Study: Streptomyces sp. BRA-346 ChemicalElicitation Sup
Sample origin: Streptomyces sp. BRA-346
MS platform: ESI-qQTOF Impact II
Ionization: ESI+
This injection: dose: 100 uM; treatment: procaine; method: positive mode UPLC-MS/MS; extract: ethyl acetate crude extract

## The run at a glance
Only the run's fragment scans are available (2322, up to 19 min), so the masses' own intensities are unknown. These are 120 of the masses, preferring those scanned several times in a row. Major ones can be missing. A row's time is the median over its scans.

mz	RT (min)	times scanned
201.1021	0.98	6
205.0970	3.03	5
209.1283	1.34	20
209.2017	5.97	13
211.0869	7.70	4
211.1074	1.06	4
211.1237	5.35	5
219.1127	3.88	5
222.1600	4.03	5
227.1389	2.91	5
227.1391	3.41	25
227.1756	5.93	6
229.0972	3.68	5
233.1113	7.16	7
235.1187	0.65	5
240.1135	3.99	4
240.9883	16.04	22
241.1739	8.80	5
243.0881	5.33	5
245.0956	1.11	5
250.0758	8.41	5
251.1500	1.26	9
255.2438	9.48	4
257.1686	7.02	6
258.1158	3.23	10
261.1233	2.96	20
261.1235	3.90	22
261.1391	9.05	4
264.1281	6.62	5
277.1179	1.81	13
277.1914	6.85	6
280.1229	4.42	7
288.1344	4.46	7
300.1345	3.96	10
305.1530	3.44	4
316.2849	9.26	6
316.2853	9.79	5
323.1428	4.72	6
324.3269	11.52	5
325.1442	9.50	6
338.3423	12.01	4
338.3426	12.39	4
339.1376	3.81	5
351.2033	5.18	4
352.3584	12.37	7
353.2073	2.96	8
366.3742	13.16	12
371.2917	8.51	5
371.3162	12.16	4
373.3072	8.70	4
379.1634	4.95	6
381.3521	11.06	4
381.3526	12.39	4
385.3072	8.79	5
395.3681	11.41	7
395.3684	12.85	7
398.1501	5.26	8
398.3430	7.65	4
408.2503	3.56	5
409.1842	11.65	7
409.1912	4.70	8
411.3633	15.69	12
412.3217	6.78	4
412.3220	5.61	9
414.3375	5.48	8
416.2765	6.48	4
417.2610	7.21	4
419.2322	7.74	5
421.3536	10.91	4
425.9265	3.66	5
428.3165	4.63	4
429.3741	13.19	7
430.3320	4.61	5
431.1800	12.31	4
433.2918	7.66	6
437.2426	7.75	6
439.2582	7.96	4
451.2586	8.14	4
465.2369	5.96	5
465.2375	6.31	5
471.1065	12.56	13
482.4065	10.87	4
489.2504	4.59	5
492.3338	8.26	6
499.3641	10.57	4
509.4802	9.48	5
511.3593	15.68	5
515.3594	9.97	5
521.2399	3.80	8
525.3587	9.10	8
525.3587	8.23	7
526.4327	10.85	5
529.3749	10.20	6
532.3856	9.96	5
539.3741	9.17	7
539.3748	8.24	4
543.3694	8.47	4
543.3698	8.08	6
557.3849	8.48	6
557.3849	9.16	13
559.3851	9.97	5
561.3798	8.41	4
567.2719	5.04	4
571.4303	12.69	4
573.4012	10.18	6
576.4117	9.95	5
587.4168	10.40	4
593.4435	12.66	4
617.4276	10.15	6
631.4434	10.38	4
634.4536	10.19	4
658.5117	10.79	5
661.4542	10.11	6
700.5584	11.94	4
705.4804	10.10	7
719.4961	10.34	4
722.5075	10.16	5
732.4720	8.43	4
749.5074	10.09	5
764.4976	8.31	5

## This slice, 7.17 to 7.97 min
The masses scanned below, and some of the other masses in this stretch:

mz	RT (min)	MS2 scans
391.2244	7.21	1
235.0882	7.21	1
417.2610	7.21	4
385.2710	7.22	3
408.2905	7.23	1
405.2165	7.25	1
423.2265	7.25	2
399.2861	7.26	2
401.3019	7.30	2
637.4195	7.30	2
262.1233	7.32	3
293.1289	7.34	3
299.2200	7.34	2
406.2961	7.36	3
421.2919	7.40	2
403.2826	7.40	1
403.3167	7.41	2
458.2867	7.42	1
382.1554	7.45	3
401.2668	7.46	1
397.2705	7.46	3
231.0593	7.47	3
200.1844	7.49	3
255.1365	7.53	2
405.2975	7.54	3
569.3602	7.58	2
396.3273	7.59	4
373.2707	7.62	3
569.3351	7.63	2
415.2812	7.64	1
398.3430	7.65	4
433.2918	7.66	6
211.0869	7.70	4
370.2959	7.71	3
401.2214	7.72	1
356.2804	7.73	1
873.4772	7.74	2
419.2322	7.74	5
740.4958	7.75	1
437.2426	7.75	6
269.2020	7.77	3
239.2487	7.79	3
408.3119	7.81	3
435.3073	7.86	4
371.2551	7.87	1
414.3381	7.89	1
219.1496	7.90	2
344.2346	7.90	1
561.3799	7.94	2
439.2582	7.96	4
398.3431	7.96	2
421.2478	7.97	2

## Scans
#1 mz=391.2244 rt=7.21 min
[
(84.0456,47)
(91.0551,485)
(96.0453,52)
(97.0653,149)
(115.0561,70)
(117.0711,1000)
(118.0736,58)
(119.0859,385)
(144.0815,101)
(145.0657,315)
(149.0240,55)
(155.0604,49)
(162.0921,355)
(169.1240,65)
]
Assigned ions: 119.0859 C9H11+, 117.0711 C9H9+, 91.0551 C7H7+. Tentative composition C21H31N2O5+.

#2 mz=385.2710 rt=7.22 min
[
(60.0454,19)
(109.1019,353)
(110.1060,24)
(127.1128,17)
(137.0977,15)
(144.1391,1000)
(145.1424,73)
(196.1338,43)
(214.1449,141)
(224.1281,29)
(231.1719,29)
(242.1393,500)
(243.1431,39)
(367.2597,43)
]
Peaks explained: 242.1393 C12H20NO4+, 214.1449 C11H20NO3+, 196.1338 C11H18NO2+, 144.1391 C8H18NO+, 109.1019 C8H13+. C20H37N2O5+; most likely C20H36N2O5 as [M+H]+. No structure assigned. Class: Carboxylic acids and derivatives.

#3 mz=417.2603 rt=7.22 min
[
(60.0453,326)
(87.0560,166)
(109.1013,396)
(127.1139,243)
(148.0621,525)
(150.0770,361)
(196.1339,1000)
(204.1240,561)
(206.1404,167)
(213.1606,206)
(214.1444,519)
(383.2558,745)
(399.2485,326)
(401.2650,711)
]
C20H37N2O7+; most likely C20H36N2O7 as [M+H]+. No structure assigned. Class: Carboxylic acids and derivatives.

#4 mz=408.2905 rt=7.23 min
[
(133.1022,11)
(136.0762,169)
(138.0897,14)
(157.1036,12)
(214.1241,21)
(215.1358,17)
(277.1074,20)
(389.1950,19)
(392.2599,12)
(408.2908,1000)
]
Assigned product ions: 392.2599 C26H34NO2+, 214.1241 C14H16NO+, 136.0762 C8H10NO+, 133.1022 C10H13+. Composition C27H38NO2+; not identified further.
Structure candidates for C27H37NO2 [M+H]+, most likely first:
- 0.05 Cc1c(NC(=O)CC(C)(C)C)cc2c(c1C)OC(C)(C)C2c1ccccc1C(C)C
- 0.04 Cc1c(NC(=O)CC(C)(C)C)cc2c(c1C)OC(C)(C)C2c1cccc(C(C)C)c1
- 0.04 Cc1cnc(C(C)C2CCC3C4CC=C5CC(=O)CCC5(C)C4CCC23C)c(O)c1 (in silico)
- 0.03 Cc1ccc(C(=O)NC2(C)CCCC3(C)C4CCC5(C)CC4(CCC23)CC5=O)cc1
- 0.84 none of these

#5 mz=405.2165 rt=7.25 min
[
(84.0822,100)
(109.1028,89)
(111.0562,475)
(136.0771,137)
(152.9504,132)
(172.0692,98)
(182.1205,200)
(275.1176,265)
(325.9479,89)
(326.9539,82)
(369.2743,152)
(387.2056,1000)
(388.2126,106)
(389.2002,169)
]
Small ions: 136.0771 C8H10NO+, 111.0562 C5H7N2O+. Formula: undetermined. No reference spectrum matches.

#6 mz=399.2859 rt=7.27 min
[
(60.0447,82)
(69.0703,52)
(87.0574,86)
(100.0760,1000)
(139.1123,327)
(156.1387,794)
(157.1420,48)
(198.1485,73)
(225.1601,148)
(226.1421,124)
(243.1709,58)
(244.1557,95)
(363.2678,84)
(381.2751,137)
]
Assigned product ions: 156.1387 C9H18NO+, 100.0760 C5H10NO+. Composition C21H39N2O5+; not identified further.

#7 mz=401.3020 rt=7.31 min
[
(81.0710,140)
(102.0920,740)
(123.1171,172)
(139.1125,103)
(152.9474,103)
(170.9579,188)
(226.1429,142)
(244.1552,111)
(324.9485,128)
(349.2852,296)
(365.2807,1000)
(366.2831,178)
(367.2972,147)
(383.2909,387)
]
Assigned product ions: 365.2807 C21H37N2O3+, 123.1171 C9H15+, 102.0920 C5H12NO+, 81.0710 C6H9+. C21H41N2O5+; most likely C21H40N2O5 as [M+H]+. No structure assigned.

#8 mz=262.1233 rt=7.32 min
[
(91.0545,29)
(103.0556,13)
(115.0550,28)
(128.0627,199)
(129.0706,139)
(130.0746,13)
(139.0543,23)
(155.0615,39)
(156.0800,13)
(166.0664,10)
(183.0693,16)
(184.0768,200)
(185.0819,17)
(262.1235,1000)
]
Losses from the precursor: C6H6 to 184.0768. Ranked ion formulas (unconfirmed): C18H16NO+, score 0.91. Top candidate: [M+H]+ of C18H15NO. Assuming C18H16NO+: assigned ions: 184.0768 C12H10NO+, 139.0543 C11H7+, 129.0706 C10H9+, 115.0550 C9H7+, 103.0556 C8H7+, 91.0545 C7H7+. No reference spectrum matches.

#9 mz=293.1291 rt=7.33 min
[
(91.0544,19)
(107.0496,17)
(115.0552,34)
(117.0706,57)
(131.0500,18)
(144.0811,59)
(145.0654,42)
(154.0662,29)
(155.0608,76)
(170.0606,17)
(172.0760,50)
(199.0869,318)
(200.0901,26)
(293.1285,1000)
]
Assigned ions: 199.0869 C12H11N2O+, 172.0760 C11H10NO+, 155.0608 C10H7N2+, 145.0654 C10H9O+, 144.0811 C10H10N+, 117.0706 C9H9+. C18H17N2O2+; most likely C18H16N2O2 as [M+H]+. No structure assigned. Class: Phenols.
Structure candidates for C18H16N2O2 [M+H]+, most likely first:
- 0.53 4-({5-[(4-hydroxyphenyl)methyl]pyrazin-2-yl}methyl)phenol, Oc1ccc(Cc2cnc(Cc3ccc(O)cc3)cn2)cc1
- 0.04 Lentzeacin C, Oc1ccc(Cc2cncc(Cc3ccc(O)cc3)n2)cc1
- 0.43 none of these

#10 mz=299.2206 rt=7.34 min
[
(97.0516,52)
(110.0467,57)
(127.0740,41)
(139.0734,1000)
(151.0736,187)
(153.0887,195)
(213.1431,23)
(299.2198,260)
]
C13H27N6O2+; most likely C13H26N6O2 as [M+H]+. No structure assigned. Class: Triazines.
Structure candidates for C13H26N6O2 [M+H]+, most likely first:
- 0.42 2-N,4-N-bis(butoxymethyl)-1,3,5-triazine-2,4,6-triamine, CCCCOCNc1nc(N)nc(NCOCCCC)n1
- 0.22 2-N,2-N-bis(butoxymethyl)-1,3,5-triazine-2,4,6-triamine, CCCCOCN(COCCCC)c1nc(N)nc(N)n1
- 0.36 none of these

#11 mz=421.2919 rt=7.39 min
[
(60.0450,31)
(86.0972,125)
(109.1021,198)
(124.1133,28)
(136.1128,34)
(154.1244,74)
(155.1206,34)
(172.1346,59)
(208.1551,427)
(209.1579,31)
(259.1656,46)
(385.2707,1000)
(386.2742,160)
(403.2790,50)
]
Peaks explained: 385.2707 C20H37N2O5+, 208.1551 C9H22NO4+, 109.1021 C8H13+, 86.0972 C5H12N+. C20H41N2O7+; most likely C20H40N2O7 as [M+H]+. No structure assigned. Class: Carboxylic acids and derivatives.

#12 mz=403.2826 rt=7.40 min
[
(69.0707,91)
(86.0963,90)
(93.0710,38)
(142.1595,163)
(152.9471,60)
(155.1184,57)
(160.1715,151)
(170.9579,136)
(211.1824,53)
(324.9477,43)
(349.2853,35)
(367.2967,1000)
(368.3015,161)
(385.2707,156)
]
Small ions: 155.1184 C8H15N2O+, 142.1595 C9H20N+, 69.0707 C5H9+. Formula: undetermined. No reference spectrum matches.

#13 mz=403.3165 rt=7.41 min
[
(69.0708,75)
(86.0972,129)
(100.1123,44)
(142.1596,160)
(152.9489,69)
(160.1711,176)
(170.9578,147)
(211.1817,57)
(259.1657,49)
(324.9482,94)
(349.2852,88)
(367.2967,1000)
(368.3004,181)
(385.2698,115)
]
Losses from the precursor: 2 H2O to 367.2967. Small ions: 160.1711 C9H22NO+, 142.1596 C9H20N+, 86.0972 C5H12N+, 69.0708 C5H9+. Ranked ion formulas (unconfirmed): C21H43N2O5+, score 0.20. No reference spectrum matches.

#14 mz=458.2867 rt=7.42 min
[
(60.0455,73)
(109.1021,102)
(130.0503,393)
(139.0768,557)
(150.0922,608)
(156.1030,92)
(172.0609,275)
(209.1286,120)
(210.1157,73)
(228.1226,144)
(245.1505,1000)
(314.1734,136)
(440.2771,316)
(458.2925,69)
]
Fragment formulas: 245.1505 C11H21N2O4+, 150.0922 C9H12NO+, 139.0768 C8H11O2+, 130.0503 C5H8NO3+. C22H40N3O7+; most likely C22H39N3O7 as [M+H]+. No structure assigned.

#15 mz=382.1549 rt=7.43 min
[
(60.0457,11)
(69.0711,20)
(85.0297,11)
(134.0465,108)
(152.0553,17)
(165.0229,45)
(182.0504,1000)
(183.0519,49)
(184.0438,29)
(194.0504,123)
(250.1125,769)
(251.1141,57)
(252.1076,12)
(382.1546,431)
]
Losses from the precursor: C5H8O4 to 250.1125. Likely CSc1nc(NCC=C(C)C)c2ncn(C3OC(CO)C(O)C3O)c2n1 (C16H23N5O4S, [M+H]+). Class: Purine nucleosides.
Structure candidates for C16H23N5O4S [M+H]+, most likely first:
- 0.78 CSc1nc(NCC=C(C)C)c2ncn(C3OC(CO)C(O)C3O)c2n1
- 0.22 none of these

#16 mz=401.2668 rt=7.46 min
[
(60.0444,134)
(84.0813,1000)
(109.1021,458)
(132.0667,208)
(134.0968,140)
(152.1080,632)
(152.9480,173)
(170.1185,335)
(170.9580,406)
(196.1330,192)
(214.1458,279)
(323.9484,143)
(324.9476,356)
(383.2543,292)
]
Ranked ion formulas (unconfirmed): C20H37N2O6+, score 0.51. Top candidate: [M+H]+ of C20H36N2O6. Assuming C20H37N2O6+: peaks explained: 214.1458 C11H20NO3+, 170.1185 C9H16NO2+, 152.1080 C9H14NO+, 132.0667 C5H10NO3+, 109.1021 C8H13+, 84.0813 C5H10N+. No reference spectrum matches.

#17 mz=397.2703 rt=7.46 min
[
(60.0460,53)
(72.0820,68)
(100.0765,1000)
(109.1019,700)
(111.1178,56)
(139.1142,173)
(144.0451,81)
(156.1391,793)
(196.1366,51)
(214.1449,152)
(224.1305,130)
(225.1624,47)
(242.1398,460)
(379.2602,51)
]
Peaks explained: 242.1398 C12H20NO4+, 156.1391 C9H18NO+, 109.1019 C8H13+, 100.0765 C5H10NO+. C21H37N2O5+; most likely C21H36N2O5 as [M+H]+. No structure assigned.

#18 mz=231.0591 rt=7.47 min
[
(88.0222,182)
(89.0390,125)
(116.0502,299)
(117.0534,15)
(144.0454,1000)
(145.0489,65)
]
Peaks explained: 144.0454 C9H6NO+, 116.0502 C8H6N+, 89.0390 C7H5+, 88.0222 C3H6NS+. [M+H]+ of C12H10N2OS; best candidate, uncertain: 3-(4,5-dihydro-1,3-thiazole-2-carbonyl)-1H-indole, O=C(C1=NCCS1)c1c[nH]c2ccccc12. Class: Indoles and derivatives.
Structure candidates for C12H10N2OS [M+H]+, most likely first:
- 0.56 3-(4,5-dihydro-1,3-thiazole-2-carbonyl)-1H-indole, O=C(C1=NCCS1)c1c[nH]c2ccccc12
- 0.44 none of these

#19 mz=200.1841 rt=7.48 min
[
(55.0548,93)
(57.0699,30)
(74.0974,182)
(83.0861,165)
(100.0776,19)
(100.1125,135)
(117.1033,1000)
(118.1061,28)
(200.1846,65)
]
Formula: undetermined. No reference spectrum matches.

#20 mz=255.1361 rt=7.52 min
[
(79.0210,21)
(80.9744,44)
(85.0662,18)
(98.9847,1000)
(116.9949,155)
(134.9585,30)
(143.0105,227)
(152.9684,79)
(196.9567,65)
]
Assigned product ions: 143.0105 C2H8O5P+, 98.9847 H4O4P+, 80.9744 H2O3P+. Tentative composition C10H24O5P+. Class: Organic phosphoric acids and derivatives.

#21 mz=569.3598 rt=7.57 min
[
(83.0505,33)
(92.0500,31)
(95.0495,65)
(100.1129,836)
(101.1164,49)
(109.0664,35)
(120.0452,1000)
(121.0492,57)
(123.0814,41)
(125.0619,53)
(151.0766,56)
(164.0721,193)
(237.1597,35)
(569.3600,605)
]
Peaks explained: 120.0452 C7H6NO+, 100.1129 C6H14N+. Tentative composition C33H49N2O6+.
Structure candidates for C33H48N2O6 [M+H]+, most likely first:
- 0.10 CCOC12CC(OC)C3CC(C1C3OC)C13C(OC)CCC4(COC(=O)c5ccccc5N)CN(CC)C1C2CC43
- 0.90 none of these

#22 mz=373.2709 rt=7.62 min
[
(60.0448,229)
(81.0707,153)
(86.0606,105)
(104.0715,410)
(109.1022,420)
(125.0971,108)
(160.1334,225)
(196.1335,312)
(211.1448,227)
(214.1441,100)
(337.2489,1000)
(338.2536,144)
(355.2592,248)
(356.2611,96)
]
Assigned product ions: 196.1335 C11H18NO2+, 109.1022 C8H13+, 104.0715 C4H10NO2+, 60.0448 C2H6NO+. C19H37N2O5+; most likely C19H36N2O5 as [M+H]+. No structure assigned. Class: Carboxylic acids and derivatives.

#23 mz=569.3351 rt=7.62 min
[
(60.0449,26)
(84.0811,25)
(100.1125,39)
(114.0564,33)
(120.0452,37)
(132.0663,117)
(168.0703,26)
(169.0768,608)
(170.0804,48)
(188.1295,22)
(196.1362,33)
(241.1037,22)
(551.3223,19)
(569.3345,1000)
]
Small ions: 132.0663 C5H10NO3+, 100.1125 C6H14N+. Formula: undetermined. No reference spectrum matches.

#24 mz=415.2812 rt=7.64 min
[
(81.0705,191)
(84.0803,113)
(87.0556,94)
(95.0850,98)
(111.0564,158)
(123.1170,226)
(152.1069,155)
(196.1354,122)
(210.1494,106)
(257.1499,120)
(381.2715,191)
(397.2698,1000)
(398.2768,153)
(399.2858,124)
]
C21H39N2O6+; most likely C21H38N2O6 as [M+H]+. No structure assigned.

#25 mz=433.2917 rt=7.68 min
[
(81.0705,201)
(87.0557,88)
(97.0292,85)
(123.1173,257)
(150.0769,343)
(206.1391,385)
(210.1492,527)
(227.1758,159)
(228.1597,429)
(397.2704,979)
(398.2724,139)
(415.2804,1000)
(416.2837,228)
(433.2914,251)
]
Fragment formulas: 228.1597 C12H22NO3+, 210.1492 C12H20NO2+, 206.1391 C9H20NO4+. Composition C21H41N2O7+; not identified further.

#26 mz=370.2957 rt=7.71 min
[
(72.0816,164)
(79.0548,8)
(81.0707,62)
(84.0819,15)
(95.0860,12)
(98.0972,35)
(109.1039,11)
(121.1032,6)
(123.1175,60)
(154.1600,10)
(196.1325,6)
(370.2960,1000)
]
Fragments: 154.1600 C10H20N+, 123.1175 C9H15+, 98.0972 C6H12N+, 95.0860 C7H11+, 81.0707 C6H9+, 72.0816 C4H10N+. Putatively Methyl 1,2,2,6,6-pentamethyl-4-piperidinyl sebacate (C21H39NO4, [M+H]+): COC(=O)CCCCCCCCC(=O)OC1CC(C)(C)N(C)C(C)(C)C1 Regioisomers cannot be ruled out by MS2.

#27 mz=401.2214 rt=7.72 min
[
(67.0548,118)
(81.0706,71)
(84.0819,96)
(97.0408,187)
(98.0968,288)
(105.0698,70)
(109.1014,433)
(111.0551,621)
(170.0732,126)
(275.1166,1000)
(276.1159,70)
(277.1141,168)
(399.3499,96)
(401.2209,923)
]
Small ions: 109.1014 C8H13+, 98.0968 C6H12N+, 81.0706 C6H9+, 67.0548 C5H7+. Formula: undetermined. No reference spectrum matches.

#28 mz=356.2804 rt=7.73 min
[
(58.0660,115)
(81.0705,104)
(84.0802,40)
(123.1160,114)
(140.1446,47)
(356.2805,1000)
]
Assigned ions: 81.0705 C6H9+, 58.0660 C3H8N+. C20H38NO4+; most likely C20H37NO4 as [M+H]+. No structure assigned. Class: Fatty Acyls.
Structure candidates for C20H37NO4 [M+H]+, most likely first:
- 0.11 COC(=O)CCCCCCCCC(=O)OC1CC(C)(C)NC(C)(C)C1 (in silico)
- 0.03 CCC(C)(CC(C)(C)C(=O)OC)C(=O)OC1CC(C)(C)NC(C)(C)C1
- 0.86 none of these

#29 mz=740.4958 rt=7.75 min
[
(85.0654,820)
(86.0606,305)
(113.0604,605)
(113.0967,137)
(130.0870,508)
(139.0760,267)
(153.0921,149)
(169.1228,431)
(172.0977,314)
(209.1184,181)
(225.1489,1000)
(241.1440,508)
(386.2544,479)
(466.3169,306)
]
Assigned ions: 225.1489 C13H21O3+, 85.0654 C5H9O+. Tentative composition C40H70NO11+.

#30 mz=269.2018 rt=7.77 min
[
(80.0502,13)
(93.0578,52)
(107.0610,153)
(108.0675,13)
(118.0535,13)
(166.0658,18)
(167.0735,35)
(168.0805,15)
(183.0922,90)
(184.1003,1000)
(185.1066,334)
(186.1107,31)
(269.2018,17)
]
Best structure, with high confidence: 6PPD, CC(C)CC(C)Nc1ccc(Nc2ccccc2)cc1 (C18H24N2, [M+H]+). Class: Organonitrogen compounds.
Structure candidates for C18H24N2 [M+H]+, most likely first:
- 0.96 6PPD, CC(C)CC(C)Nc1ccc(Nc2ccccc2)cc1
- 0.04 none of these

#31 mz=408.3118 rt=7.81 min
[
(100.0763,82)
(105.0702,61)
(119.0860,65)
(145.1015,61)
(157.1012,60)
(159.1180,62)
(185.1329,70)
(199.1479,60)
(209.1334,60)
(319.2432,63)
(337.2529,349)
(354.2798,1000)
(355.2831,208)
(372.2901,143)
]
Assigned ions: 354.2798 C24H36NO+, 185.1329 C14H17+, 100.0763 C5H10NO+. C24H42NO4+; most likely C24H41NO4 as [M+H]+. No structure assigned. Class: Steroids and steroid derivatives.
Structure candidates for C24H41NO4 [M+H]+, most likely first:
- 0.15 CC(CCC(N)=O)C1CCC2C3C(O)CC4CC(O)CCC4(C)C3CC(O)C12C
- 0.03 CC(CCC(N)=O)C1CCC2C3C(O)C(O)C4CC(O)CCC4(C)C3CCC12C (in silico)
- 0.82 none of these

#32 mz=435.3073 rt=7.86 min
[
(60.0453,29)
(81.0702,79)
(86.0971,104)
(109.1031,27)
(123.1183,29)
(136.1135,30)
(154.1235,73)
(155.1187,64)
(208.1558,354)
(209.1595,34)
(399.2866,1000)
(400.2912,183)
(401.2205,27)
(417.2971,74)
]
Losses from the precursor: 2 H2O to 399.2866. Fragment formulas: 399.2866 C21H39N2O5+, 208.1558 C9H22NO4+, 86.0971 C5H12N+, 81.0702 C6H9+. C21H43N2O7+; most likely C21H42N2O7 as [M+H]+. No structure assigned.

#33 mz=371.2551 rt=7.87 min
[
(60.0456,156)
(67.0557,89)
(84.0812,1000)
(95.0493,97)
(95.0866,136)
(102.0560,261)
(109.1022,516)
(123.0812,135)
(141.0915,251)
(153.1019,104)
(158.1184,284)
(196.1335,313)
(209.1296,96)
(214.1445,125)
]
Assigned product ions: 196.1335 C11H18NO2+, 158.1184 C8H16NO2+, 141.0915 C8H13O2+, 109.1022 C8H13+, 102.0560 C4H8NO2+, 84.0812 C5H10N+. C19H35N2O5+; most likely C19H34N2O5 as [M+H]+. No structure assigned.

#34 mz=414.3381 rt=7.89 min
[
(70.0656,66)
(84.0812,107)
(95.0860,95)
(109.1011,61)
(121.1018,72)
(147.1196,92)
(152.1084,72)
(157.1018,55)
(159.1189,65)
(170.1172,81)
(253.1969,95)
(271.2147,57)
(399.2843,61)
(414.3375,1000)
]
Assigned product ions: 253.1969 C19H25+, 121.1018 C9H13+, 95.0860 C7H11+, 84.0812 C5H10N+. C27H44NO2+; most likely C27H43NO2 as [M+H]+. No structure assigned.
Structure candidates for C27H43NO2 [M+H]+, most likely first:
- 0.39 Solasodine, CC1CCC2(NC1)OC1CC3C4CC=C5CC(O)CCC5(C)C4CCC3(C)C1C2C
- 0.08 CC1CCC2(NC1)OC1CC3C4CC=C5CC(O)CCC5(C)C4CCC3C1(C)C2C
- 0.07 CCC1CCC2(CC3C(CC4C5CC=C6CC(O)CCC6(C)C5CCC34C)O2)NC1
- 0.46 none of these

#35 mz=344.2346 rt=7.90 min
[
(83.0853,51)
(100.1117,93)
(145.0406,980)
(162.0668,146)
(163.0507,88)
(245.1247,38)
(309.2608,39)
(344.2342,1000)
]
Fragments: 163.0507 C8H7N2O2+, 162.0668 C8H8N3O+, 145.0406 C8H5N2O+, 100.1117 C6H14N+, 83.0853 C6H11+. Tentative composition C20H30N3O2+.

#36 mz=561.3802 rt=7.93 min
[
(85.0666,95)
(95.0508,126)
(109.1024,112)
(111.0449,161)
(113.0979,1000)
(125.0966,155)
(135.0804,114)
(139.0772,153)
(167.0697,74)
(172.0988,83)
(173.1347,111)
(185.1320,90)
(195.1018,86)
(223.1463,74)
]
Assigned ions: 135.0804 C9H11O+, 125.0966 C8H13O+, 111.0449 C6H7O2+. Composition C33H53O7+; not identified further. Much of the strong signal is not assigned to this ion.

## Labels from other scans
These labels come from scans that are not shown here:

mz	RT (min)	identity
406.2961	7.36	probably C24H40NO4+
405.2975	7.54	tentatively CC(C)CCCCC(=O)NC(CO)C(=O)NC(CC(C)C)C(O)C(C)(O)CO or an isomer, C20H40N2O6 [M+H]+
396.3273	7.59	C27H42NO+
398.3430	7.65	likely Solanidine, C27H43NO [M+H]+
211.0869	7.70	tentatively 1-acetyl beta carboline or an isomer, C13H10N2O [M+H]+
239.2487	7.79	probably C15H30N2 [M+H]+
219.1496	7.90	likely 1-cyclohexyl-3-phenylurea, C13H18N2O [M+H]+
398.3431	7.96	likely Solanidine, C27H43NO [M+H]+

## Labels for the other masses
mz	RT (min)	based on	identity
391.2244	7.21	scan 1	tentatively C21H31N2O5+
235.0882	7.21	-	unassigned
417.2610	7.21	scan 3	probably C20H36N2O7 [M+H]+
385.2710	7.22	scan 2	probably C20H36N2O5 [M+H]+
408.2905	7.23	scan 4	C27H38NO2+
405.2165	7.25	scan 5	unassigned
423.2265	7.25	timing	probably [M+K]+ of the molecule that gives 385.2710 (C20H36N2O5)
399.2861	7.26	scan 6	C21H39N2O5+
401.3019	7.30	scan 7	probably C21H40N2O5 [M+H]+
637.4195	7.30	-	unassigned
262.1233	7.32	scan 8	unassigned
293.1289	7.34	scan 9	probably C18H16N2O2 [M+H]+
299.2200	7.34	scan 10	probably C13H26N6O2 [M+H]+
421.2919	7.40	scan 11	probably C20H40N2O7 [M+H]+
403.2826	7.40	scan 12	unassigned
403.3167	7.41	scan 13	unassigned
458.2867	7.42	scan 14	probably C22H39N3O7 [M+H]+
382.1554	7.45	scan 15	likely CSc1nc(NCC=C(C)C)c2ncn(C3OC(CO)C(O)C3O)c2n1, C16H23N5O4S [M+H]+
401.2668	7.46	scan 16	unassigned
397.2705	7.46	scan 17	probably C21H36N2O5 [M+H]+
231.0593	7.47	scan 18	tentatively 3-(4,5-dihydro-1,3-thiazole-2-carbonyl)-1H-indole, C12H10N2OS [M+H]+
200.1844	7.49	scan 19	unassigned
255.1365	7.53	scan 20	tentatively C10H24O5P+
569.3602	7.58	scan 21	tentatively C33H49N2O6+
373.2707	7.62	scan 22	probably C19H36N2O5 [M+H]+
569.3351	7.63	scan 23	unassigned
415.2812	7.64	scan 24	probably C21H38N2O6 [M+H]+
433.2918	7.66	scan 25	probably C21H41N2O7+
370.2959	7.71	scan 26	putatively Methyl 1,2,2,6,6-pentamethyl-4-piperidinyl sebacate, C21H39NO4 [M+H]+, usually a lab contaminant
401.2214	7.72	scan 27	unassigned
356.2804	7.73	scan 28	probably C20H37NO4 [M+H]+
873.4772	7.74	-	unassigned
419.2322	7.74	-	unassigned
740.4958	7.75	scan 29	tentatively C40H70NO11+
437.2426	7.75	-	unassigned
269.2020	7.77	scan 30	6PPD, C18H24N2 [M+H]+, usually a lab contaminant
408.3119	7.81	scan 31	probably C24H41NO4 [M+H]+
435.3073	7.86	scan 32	probably C21H42N2O7 [M+H]+
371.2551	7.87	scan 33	probably C19H34N2O5 [M+H]+
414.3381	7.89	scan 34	probably C27H43NO2 [M+H]+
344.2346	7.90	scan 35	tentatively C20H30N3O2+
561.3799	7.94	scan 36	probably C33H53O7+ (the spectrum may be mixed)
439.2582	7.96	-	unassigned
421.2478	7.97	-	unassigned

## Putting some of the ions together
- At 7.22 min, 2 masses probably come from one molecule, C20H36N2O5: 385.2710 [M+H]+ and 423.2265 [M+K]+.